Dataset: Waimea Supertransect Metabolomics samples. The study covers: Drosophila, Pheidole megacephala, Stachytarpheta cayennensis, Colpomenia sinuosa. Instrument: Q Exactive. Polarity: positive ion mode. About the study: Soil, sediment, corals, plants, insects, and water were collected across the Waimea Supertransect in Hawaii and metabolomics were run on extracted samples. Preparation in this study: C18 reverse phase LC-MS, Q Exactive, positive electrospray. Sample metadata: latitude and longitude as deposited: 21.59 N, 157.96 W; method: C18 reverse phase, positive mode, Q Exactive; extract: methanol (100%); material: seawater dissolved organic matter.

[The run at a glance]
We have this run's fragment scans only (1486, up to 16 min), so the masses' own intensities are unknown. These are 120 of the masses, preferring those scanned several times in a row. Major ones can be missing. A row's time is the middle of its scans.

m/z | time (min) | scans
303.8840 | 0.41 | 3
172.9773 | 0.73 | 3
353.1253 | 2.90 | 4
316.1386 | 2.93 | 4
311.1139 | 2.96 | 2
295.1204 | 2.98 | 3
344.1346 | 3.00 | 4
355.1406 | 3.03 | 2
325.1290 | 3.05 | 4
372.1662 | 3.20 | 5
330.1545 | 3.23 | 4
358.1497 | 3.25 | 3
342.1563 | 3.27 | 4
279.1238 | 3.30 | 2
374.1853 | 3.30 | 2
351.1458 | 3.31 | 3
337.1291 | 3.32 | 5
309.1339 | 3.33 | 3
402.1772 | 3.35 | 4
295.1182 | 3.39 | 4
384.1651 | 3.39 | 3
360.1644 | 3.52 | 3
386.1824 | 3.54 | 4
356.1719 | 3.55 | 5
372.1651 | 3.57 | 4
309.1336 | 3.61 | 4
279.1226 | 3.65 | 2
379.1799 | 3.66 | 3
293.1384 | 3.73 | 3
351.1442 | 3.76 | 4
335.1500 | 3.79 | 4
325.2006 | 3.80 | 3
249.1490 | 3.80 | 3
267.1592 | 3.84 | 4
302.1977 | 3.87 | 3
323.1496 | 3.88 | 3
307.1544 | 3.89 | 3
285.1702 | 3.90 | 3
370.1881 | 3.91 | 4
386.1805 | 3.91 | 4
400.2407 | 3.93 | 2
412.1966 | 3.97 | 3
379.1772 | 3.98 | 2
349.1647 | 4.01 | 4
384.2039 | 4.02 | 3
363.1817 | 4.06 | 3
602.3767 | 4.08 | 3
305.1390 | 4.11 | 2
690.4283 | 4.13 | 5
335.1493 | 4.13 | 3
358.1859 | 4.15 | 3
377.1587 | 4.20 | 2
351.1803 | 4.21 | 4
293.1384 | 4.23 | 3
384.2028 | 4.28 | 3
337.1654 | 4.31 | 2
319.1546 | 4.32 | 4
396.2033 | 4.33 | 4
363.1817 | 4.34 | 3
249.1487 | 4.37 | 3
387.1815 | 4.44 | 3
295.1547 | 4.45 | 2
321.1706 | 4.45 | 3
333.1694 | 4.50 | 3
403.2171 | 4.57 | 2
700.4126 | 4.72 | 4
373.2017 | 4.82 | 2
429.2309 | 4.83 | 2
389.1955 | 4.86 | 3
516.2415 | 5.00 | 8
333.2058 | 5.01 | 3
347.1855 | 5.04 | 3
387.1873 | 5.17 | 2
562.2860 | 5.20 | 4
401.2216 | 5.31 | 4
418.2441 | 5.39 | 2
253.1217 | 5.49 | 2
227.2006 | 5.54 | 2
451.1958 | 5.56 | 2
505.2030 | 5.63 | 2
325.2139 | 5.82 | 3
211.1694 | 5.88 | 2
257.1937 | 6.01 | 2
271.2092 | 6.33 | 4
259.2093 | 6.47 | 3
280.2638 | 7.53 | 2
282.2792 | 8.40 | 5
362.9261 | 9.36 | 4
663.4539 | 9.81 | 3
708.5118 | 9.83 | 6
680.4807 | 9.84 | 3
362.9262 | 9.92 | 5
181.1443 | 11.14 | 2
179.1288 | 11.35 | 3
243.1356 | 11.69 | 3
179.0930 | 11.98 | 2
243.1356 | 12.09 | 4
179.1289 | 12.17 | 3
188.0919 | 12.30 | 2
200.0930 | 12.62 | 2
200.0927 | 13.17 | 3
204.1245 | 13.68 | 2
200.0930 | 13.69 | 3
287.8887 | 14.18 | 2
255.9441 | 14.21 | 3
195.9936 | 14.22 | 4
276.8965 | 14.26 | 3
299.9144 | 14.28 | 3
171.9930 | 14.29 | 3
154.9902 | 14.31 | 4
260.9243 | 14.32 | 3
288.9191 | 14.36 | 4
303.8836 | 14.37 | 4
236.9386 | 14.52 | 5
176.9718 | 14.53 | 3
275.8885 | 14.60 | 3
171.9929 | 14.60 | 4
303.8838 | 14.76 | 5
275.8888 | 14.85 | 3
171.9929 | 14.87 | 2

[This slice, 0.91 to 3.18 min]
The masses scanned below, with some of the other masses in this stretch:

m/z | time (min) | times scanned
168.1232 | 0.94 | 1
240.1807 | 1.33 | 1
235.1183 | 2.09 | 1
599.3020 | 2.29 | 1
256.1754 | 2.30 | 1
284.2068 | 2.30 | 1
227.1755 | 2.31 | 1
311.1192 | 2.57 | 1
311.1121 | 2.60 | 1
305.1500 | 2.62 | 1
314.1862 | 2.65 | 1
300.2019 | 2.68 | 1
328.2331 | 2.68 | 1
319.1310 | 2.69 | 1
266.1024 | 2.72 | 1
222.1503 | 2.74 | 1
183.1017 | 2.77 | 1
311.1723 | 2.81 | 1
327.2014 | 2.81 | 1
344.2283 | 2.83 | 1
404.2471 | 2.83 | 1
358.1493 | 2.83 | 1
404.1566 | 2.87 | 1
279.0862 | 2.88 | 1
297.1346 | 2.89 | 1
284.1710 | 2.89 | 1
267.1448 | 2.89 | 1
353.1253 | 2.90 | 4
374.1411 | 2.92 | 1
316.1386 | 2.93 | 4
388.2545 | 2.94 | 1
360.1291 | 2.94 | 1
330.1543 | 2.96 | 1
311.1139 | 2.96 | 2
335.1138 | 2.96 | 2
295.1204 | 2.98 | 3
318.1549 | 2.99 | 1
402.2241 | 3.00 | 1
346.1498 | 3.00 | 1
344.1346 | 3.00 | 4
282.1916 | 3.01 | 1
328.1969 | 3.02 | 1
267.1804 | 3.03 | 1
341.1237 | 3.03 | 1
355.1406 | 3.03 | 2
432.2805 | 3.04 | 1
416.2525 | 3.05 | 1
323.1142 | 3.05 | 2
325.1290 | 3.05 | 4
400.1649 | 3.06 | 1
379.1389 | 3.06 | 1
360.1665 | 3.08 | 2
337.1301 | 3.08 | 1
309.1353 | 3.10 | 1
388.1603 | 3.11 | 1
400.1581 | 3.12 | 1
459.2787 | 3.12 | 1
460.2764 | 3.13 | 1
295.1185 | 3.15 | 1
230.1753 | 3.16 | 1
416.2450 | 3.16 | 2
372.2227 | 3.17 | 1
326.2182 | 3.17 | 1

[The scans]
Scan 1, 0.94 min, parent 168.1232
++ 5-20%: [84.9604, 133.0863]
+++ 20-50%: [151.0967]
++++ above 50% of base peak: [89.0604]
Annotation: Likely Triethylene glycol, OCCOCCOCCO (C6H14O4, [M+NH4]+). (p = 0.81). Class: Organooxygen compounds.
Peak assignments:
89.0604 C4H9O2+
133.0863 C6H13O3+
151.0967 C6H15O4+
Structure candidates for C6H14O4 [M+NH4]+, most likely first:
0.81 Triethylene glycol, OCCOCCOCCO
0.19 something else

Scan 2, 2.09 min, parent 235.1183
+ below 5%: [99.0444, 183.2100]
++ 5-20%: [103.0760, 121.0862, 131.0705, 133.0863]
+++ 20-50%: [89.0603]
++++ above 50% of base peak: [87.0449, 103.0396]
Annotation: C10H19O6+; most likely C10H18O6 as [M+H]+. No structure assigned. (p = 0.71).
Peak assignments:
87.0449 C4H7O2+
89.0603 C4H9O2+
99.0444 C5H7O2+
103.0396 C4H7O3+
103.0760 C5H11O2+
121.0862 C5H13O3+
131.0705 C6H11O3+
133.0863 C6H13O3+
Structure candidates, most likely first:
0.12 O=C1COCCOCCOCCOCCO1 as [M+H]+ (in silico)
0.05 O=C(CO)OCCOCCOCCOCCO as [M+H-H2O]+
0.83 something else

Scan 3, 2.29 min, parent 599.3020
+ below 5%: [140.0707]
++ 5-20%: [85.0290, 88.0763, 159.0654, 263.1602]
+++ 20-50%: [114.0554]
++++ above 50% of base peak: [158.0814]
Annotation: Tentative formulas, best first: C25H47N2O14+ 0.30. By mass alone: 114.0554 C5H8NO2+, 88.0763 C4H10NO+, 85.0290 C4H5O2+.

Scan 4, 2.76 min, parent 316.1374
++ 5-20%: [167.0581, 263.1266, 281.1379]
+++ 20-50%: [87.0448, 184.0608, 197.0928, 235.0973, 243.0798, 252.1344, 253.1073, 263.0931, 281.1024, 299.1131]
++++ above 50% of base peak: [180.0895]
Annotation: Tentative composition C14H22NO7+. A better scan would help confirm this.

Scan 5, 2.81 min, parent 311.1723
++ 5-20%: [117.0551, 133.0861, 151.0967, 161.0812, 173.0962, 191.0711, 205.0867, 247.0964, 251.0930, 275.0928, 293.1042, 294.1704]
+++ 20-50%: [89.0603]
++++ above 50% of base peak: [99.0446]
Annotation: By mass alone: 117.0551 C5H9O3+, 99.0446 C5H7O2+, 89.0603 C4H9O2+. Possible markers: 89.0603 (polyethylene glycol unit).

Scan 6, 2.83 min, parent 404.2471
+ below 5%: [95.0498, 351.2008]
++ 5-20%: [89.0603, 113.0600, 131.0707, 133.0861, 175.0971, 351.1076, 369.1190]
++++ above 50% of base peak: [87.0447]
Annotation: Tentative formulas, best first: C20H38NO5S+ 0.68. The first would be C20H37NO5S as [M+H]+. Assuming C20H38NO5S+: peaks explained: 351.2008 C20H31O3S+, 175.0971 C8H15O4+, 131.0707 C6H11O3+, 113.0600 C6H9O2+, 95.0498 C6H7O+, 87.0447 C4H7O2+.

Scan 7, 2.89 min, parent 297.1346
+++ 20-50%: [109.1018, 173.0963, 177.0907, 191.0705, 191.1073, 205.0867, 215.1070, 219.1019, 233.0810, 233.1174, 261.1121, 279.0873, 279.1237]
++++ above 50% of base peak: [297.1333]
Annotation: Tentative composition C15H21O6+. (p = 0.63).
Peak assignments:
109.1018 C8H13+
173.0963 C12H13O+
191.0705 C11H11O3+
191.1073 C12H15O2+
205.0867 C12H13O3+
215.1070 C14H15O2+
219.1019 C13H15O3+
233.0810 C13H13O4+
233.1174 C14H17O3+
261.1121 C15H17O4+
279.1237 C15H19O5+
297.1333 C15H21O6+ precursor

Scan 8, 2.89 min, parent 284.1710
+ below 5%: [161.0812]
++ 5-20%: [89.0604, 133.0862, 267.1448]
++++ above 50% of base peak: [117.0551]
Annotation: Tentatively COC(=O)COCCOCCOCCOCCO (C11H22O7, [M+NH4]+). (p = 0.69). Class: Carboxylic acids and derivatives.
Peak assignments:
89.0604 C4H9O2+
117.0551 C5H9O3+
133.0862 C6H13O3+
267.1448 C11H23O7+
Structure candidates for C11H22O7 [M+NH4]+, most likely first:
0.69 COC(=O)COCCOCCOCCOCCO
0.31 something else

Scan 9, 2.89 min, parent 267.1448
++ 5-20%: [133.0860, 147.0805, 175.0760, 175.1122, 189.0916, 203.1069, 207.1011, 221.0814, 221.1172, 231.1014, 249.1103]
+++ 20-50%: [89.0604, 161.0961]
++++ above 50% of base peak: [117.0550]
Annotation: Comes out with scan 8, and the two masses fit one molecule, C11H22O7, as [M+NH4]+ there and [M+H]+ here. So this ion is probably C11H23O7+.
Peak assignments:
89.0604 C4H9O2+
117.0550 C5H9O3+
133.0860 C6H13O3+
147.0805 C10H11O+
Structure candidates for C11H22O7 [M+H]+, most likely first:
0.06 COC(=O)COCCOCCOCCOCCO
0.04 CC(O)C(=O)OCCOCCOCCOCCO (in silico)
0.90 something else

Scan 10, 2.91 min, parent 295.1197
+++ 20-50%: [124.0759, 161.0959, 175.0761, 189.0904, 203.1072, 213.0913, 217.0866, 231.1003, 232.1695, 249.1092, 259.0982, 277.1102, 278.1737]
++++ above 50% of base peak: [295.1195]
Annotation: Likely calcium adduct ion: CaC12H24O4Na+. (p = 0.55)

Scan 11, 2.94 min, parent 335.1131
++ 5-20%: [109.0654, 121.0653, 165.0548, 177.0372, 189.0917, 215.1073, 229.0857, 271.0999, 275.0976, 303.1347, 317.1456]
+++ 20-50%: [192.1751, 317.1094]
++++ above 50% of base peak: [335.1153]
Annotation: Tentative composition C17H19O7+.

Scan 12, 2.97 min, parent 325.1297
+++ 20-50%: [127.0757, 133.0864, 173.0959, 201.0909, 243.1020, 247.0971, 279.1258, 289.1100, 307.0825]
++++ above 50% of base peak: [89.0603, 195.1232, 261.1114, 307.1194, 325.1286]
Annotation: Tentative composition C16H21O7+. A better scan would help confirm this. (p = 0.77).
Peak assignments:
89.0603 C4H9O2+
127.0757 C7H11O2+
133.0864 C6H13O3+
173.0959 C12H13O+
201.0909 C13H13O2+
243.1020 C15H15O3+
247.0971 C14H15O4+
307.1194 C16H19O6+
325.1286 C16H21O7+ precursor

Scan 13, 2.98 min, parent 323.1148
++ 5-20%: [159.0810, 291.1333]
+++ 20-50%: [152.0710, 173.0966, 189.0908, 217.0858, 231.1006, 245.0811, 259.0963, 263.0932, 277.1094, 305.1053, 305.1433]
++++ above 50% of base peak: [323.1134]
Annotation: Tentative formulas, best first: C17H15N4O3+ 0.35. Losses from the precursor: H2O to 305.1053, CH2O2 to 277.1094.

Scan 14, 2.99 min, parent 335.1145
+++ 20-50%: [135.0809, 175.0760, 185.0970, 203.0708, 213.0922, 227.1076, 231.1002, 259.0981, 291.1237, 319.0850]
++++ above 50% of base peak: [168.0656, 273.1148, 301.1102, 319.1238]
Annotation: Tentative composition C17H19O7+. A better scan would help confirm this. (p = 0.76).
Peak assignments:
135.0809 C9H11O+
175.0760 C11H11O2+
185.0970 C13H13O+
203.0708 C12H11O3+
213.0922 C14H13O2+
227.1076 C15H15O2+
259.0981 C15H15O4+
291.1237 C16H19O5+

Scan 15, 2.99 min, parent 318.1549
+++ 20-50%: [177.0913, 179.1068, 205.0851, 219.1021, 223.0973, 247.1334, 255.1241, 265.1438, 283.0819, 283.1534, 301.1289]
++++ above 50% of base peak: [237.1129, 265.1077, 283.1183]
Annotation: C14H24NO7+; most likely C14H20O7 as [M+NH4]+. No structure assigned. (p = 0.95).
Peak assignments:
177.0913 C11H13O2+
179.1068 C11H15O2+
219.1021 C13H15O3+
223.0973 C12H15O4+
237.1129 C13H17O4+
255.1241 C13H19O5+
265.1077 C14H17O5+
283.1183 C14H19O6+
301.1289 C14H21O7+

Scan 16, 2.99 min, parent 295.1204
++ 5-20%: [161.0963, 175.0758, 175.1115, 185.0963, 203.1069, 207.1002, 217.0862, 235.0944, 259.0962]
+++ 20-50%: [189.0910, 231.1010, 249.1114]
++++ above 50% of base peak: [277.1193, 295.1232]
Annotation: Not annotated.

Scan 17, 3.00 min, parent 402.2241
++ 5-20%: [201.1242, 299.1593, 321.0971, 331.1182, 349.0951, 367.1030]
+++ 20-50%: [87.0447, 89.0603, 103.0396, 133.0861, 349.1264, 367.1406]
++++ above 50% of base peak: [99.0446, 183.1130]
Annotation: Tentative formulas, best first: C18H32N3O7+ 0.26. By mass alone: 103.0396 C4H7O3+, 99.0446 C5H7O2+, 89.0603 C4H9O2+, 87.0447 C4H7O2+. Possible markers: 89.0603 (polyethylene glycol unit).

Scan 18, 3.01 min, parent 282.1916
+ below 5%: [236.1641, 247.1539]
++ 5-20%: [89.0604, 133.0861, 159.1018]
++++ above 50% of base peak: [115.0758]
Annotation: C12H28NO6+; most likely C12H24O6 as [M+NH4]+. No structure assigned. (p = 0.99).
Peak assignments:
89.0604 C4H9O2+
115.0758 C6H11O2+
133.0861 C6H13O3+
247.1539 C12H23O5+
Structure candidates for C12H24O6 [M+NH4]+, most likely first:
0.26 2-[2-[2-(2-hydroxyethoxy)ethoxy]ethoxy]ethyl butanoate, CCCC(=O)OCCOCCOCCOCCO
0.13 CC(=O)CCOCCOCCOCCOCCO
0.13 CC(C)C(=O)OCCOCCOCCOCCO
0.48 something else

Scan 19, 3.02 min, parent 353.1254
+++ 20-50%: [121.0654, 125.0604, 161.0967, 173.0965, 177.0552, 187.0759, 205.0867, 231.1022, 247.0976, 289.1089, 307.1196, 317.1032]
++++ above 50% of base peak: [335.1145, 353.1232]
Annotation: Likely calcium adduct ion: CaC14H26O6Na+. (p = 0.53)

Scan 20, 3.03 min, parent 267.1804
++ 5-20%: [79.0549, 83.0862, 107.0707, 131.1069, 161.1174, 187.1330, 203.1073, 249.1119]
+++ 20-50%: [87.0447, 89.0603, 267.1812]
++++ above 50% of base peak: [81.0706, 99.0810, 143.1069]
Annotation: C12H27O6+; most likely C12H26O6 as [M+H]+. No structure assigned. (p = 0.98). Class: Organooxygen compounds.
Peak assignments:
79.0549 C6H7+
81.0706 C6H9+
83.0862 C6H11+
87.0447 C4H7O2+
89.0603 C4H9O2+
99.0810 C6H11O+
107.0707 C4H11O3+
131.1069 C7H15O2+
143.1069 C8H15O2+
161.1174 C8H17O3+
187.1330 C10H19O3+
267.1812 C12H27O6+ precursor

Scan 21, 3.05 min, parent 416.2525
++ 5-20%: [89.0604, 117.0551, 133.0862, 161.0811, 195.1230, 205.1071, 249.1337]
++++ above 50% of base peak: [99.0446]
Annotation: By mass alone: 117.0551 C5H9O3+, 99.0446 C5H7O2+, 89.0604 C4H9O2+. Possible markers: 89.0604 (polyethylene glycol unit).

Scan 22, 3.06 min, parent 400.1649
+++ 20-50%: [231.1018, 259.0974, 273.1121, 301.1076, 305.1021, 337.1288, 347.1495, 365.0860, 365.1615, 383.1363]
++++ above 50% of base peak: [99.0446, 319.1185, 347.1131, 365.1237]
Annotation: By mass alone: 99.0446 C5H7O2+.

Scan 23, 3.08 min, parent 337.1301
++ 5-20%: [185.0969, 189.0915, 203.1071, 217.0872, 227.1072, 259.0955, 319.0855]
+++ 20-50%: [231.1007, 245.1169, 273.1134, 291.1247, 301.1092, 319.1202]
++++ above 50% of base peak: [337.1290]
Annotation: Tentative composition C17H21O7+. A better scan would help confirm this. (p = 0.64).
Peak assignments:
185.0969 C13H13O+
189.0915 C12H13O2+
203.1071 C13H15O2+
217.0872 C13H13O3+
227.1072 C15H15O2+
245.1169 C15H17O3+
273.1134 C16H17O4+
291.1247 C16H19O5+
301.1092 C17H17O5+
319.1202 C17H19O6+
337.1290 C17H21O7+ precursor

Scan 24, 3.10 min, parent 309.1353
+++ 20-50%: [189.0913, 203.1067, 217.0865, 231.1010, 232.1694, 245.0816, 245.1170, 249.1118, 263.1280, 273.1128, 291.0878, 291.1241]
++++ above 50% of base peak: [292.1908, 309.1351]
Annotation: Likely calcium adduct ion: CaC13H26O4Na+. (p = 0.55)

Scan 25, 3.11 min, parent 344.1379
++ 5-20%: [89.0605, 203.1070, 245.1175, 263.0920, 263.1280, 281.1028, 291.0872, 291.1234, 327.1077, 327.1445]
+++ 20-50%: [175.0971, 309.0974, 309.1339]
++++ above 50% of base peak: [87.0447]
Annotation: By mass alone: 89.0605 C4H9O2+, 87.0447 C4H7O2+.

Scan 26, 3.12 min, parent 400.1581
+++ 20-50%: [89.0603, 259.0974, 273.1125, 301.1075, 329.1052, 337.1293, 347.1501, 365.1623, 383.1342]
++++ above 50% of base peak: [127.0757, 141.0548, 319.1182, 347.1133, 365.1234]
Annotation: C18H26NO9+; most likely C18H22O9 as [M+NH4]+. No structure assigned. (p = 0.96).
Peak assignments:
89.0603 C4H9O2+
127.0757 C7H11O2+
141.0548 C7H9O3+
259.0974 C15H15O4+
273.1125 C16H17O4+
301.1075 C17H17O5+
319.1182 C17H19O6+
337.1293 C17H21O7+
347.1133 C18H19O7+
365.1234 C18H21O8+
383.1342 C18H23O9+

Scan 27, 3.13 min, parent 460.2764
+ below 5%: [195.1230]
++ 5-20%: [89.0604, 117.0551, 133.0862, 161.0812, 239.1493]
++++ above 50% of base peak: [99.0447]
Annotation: C19H42NO11+; most likely C19H38O11 as [M+NH4]+. No structure assigned. (p = 0.89).
Peak assignments:
89.0604 C4H9O2+
99.0447 C5H7O2+
117.0551 C5H9O3+
133.0862 C6H13O3+
161.0812 C7H13O4+
195.1230 C8H19O5+
239.1493 C10H23O6+

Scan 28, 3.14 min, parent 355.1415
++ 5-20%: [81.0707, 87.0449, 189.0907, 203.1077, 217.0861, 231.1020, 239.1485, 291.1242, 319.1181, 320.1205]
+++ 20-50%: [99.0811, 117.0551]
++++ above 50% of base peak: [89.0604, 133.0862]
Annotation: By mass alone: 117.0551 C5H9O3+, 99.0811 C6H11O+, 89.0604 C4H9O2+, 87.0449 C4H7O2+, 81.0707 C6H9+. Possible markers: 89.0604 (polyethylene glycol unit).

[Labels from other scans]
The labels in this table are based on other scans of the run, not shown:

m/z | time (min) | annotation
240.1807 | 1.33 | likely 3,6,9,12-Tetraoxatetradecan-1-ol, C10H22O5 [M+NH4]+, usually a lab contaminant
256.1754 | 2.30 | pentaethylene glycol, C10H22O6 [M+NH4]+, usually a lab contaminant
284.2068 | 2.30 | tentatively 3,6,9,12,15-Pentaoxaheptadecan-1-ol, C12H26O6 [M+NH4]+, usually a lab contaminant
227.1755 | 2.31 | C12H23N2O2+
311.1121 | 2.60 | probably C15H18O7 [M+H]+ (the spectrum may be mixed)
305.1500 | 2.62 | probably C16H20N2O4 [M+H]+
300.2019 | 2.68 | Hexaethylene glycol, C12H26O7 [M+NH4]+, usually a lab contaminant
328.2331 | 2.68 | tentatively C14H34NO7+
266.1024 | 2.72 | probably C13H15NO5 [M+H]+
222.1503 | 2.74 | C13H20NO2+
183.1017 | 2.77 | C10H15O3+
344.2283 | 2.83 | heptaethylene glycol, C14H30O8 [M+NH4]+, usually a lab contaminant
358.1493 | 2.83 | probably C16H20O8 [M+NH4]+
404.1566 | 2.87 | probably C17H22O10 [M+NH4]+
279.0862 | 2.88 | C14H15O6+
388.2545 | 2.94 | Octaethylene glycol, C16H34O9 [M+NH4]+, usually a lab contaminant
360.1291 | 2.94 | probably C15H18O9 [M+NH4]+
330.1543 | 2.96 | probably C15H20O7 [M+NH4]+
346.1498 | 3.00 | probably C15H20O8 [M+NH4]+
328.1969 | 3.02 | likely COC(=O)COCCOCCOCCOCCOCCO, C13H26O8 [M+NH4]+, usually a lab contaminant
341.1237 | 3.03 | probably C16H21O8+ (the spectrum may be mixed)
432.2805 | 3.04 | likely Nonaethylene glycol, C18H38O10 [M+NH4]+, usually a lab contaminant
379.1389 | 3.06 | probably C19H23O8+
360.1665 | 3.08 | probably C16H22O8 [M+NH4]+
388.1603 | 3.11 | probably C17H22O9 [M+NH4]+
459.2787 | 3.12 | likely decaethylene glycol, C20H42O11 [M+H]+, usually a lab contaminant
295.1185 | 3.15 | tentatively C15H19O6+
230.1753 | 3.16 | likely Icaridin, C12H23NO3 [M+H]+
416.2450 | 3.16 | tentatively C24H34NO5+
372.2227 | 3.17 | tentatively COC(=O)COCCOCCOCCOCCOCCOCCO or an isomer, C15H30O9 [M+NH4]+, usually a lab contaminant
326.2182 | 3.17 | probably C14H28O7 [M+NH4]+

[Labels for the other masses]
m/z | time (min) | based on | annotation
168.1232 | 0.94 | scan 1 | likely Triethylene glycol, C6H14O4 [M+NH4]+, usually a lab contaminant
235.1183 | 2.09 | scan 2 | probably C10H18O6 [M+H]+
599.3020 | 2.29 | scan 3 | unassigned
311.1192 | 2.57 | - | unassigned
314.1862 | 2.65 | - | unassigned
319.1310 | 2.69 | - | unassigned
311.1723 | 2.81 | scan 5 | unassigned
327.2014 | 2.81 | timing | probably [M+H]+ of the molecule that gives 344.2283 (heptaethylene glycol), usually a lab contaminant
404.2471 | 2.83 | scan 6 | unassigned
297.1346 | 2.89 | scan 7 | tentatively C15H21O6+
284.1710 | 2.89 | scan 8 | tentatively COC(=O)COCCOCCOCCOCCO, C11H22O7 [M+NH4]+, usually a lab contaminant
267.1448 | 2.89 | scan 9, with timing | probably [M+H]+ of the molecule that gives 284.1710 (tentatively COC(=O)COCCOCCOCCOCCO), usually a lab contaminant
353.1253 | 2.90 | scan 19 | probably a calcium adduct ion
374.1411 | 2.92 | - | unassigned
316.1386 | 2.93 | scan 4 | tentatively C14H22NO7+
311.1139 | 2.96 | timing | probably [M+H-H2O]+ of the molecule that gives 346.1498 (C15H20O8)
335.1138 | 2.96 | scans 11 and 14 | tentatively C17H19O7+
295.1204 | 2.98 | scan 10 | probably a calcium adduct ion
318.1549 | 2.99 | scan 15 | probably C14H20O7 [M+NH4]+
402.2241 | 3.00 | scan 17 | unassigned
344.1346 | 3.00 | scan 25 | unassigned
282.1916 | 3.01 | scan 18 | probably C12H24O6 [M+NH4]+
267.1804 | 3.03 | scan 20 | probably C12H26O6 [M+H]+, in a PEG-type series, so probably a contaminant
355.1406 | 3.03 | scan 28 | unassigned
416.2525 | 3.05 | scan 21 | unassigned
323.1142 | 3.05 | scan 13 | unassigned
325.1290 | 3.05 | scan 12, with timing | probably [M+H-H2O]+ of the molecule that gives 360.1665 (C16H22O8)
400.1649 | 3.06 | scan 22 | unassigned
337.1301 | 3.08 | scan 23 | tentatively C17H21O7+
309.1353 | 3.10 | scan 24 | probably a calcium adduct ion
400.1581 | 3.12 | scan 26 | probably C18H22O9 [M+NH4]+
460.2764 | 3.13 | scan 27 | probably C19H38O11 [M+NH4]+

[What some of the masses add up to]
- At 2.83 min, 2 masses probably come from one molecule, heptaethylene glycol (C14H30O8), usually a lab contaminant: 344.2283 [M+NH4]+ and 327.2014 [M+H]+.
- At 2.89 min, 2 masses probably come from one molecule, tentatively COC(=O)COCCOCCOCCOCCO (C11H22O7), usually a lab contaminant: 284.1710 [M+NH4]+ and 267.1448 [M+H]+.
- At 3.00 min, 2 masses probably come from one molecule, C15H20O8: 346.1498 [M+NH4]+ and 311.1139 [M+H-H2O]+.
- At 3.08 min, 2 masses probably come from one molecule, C16H22O8: 360.1665 [M+NH4]+ and 325.1290 [M+H-H2O]+.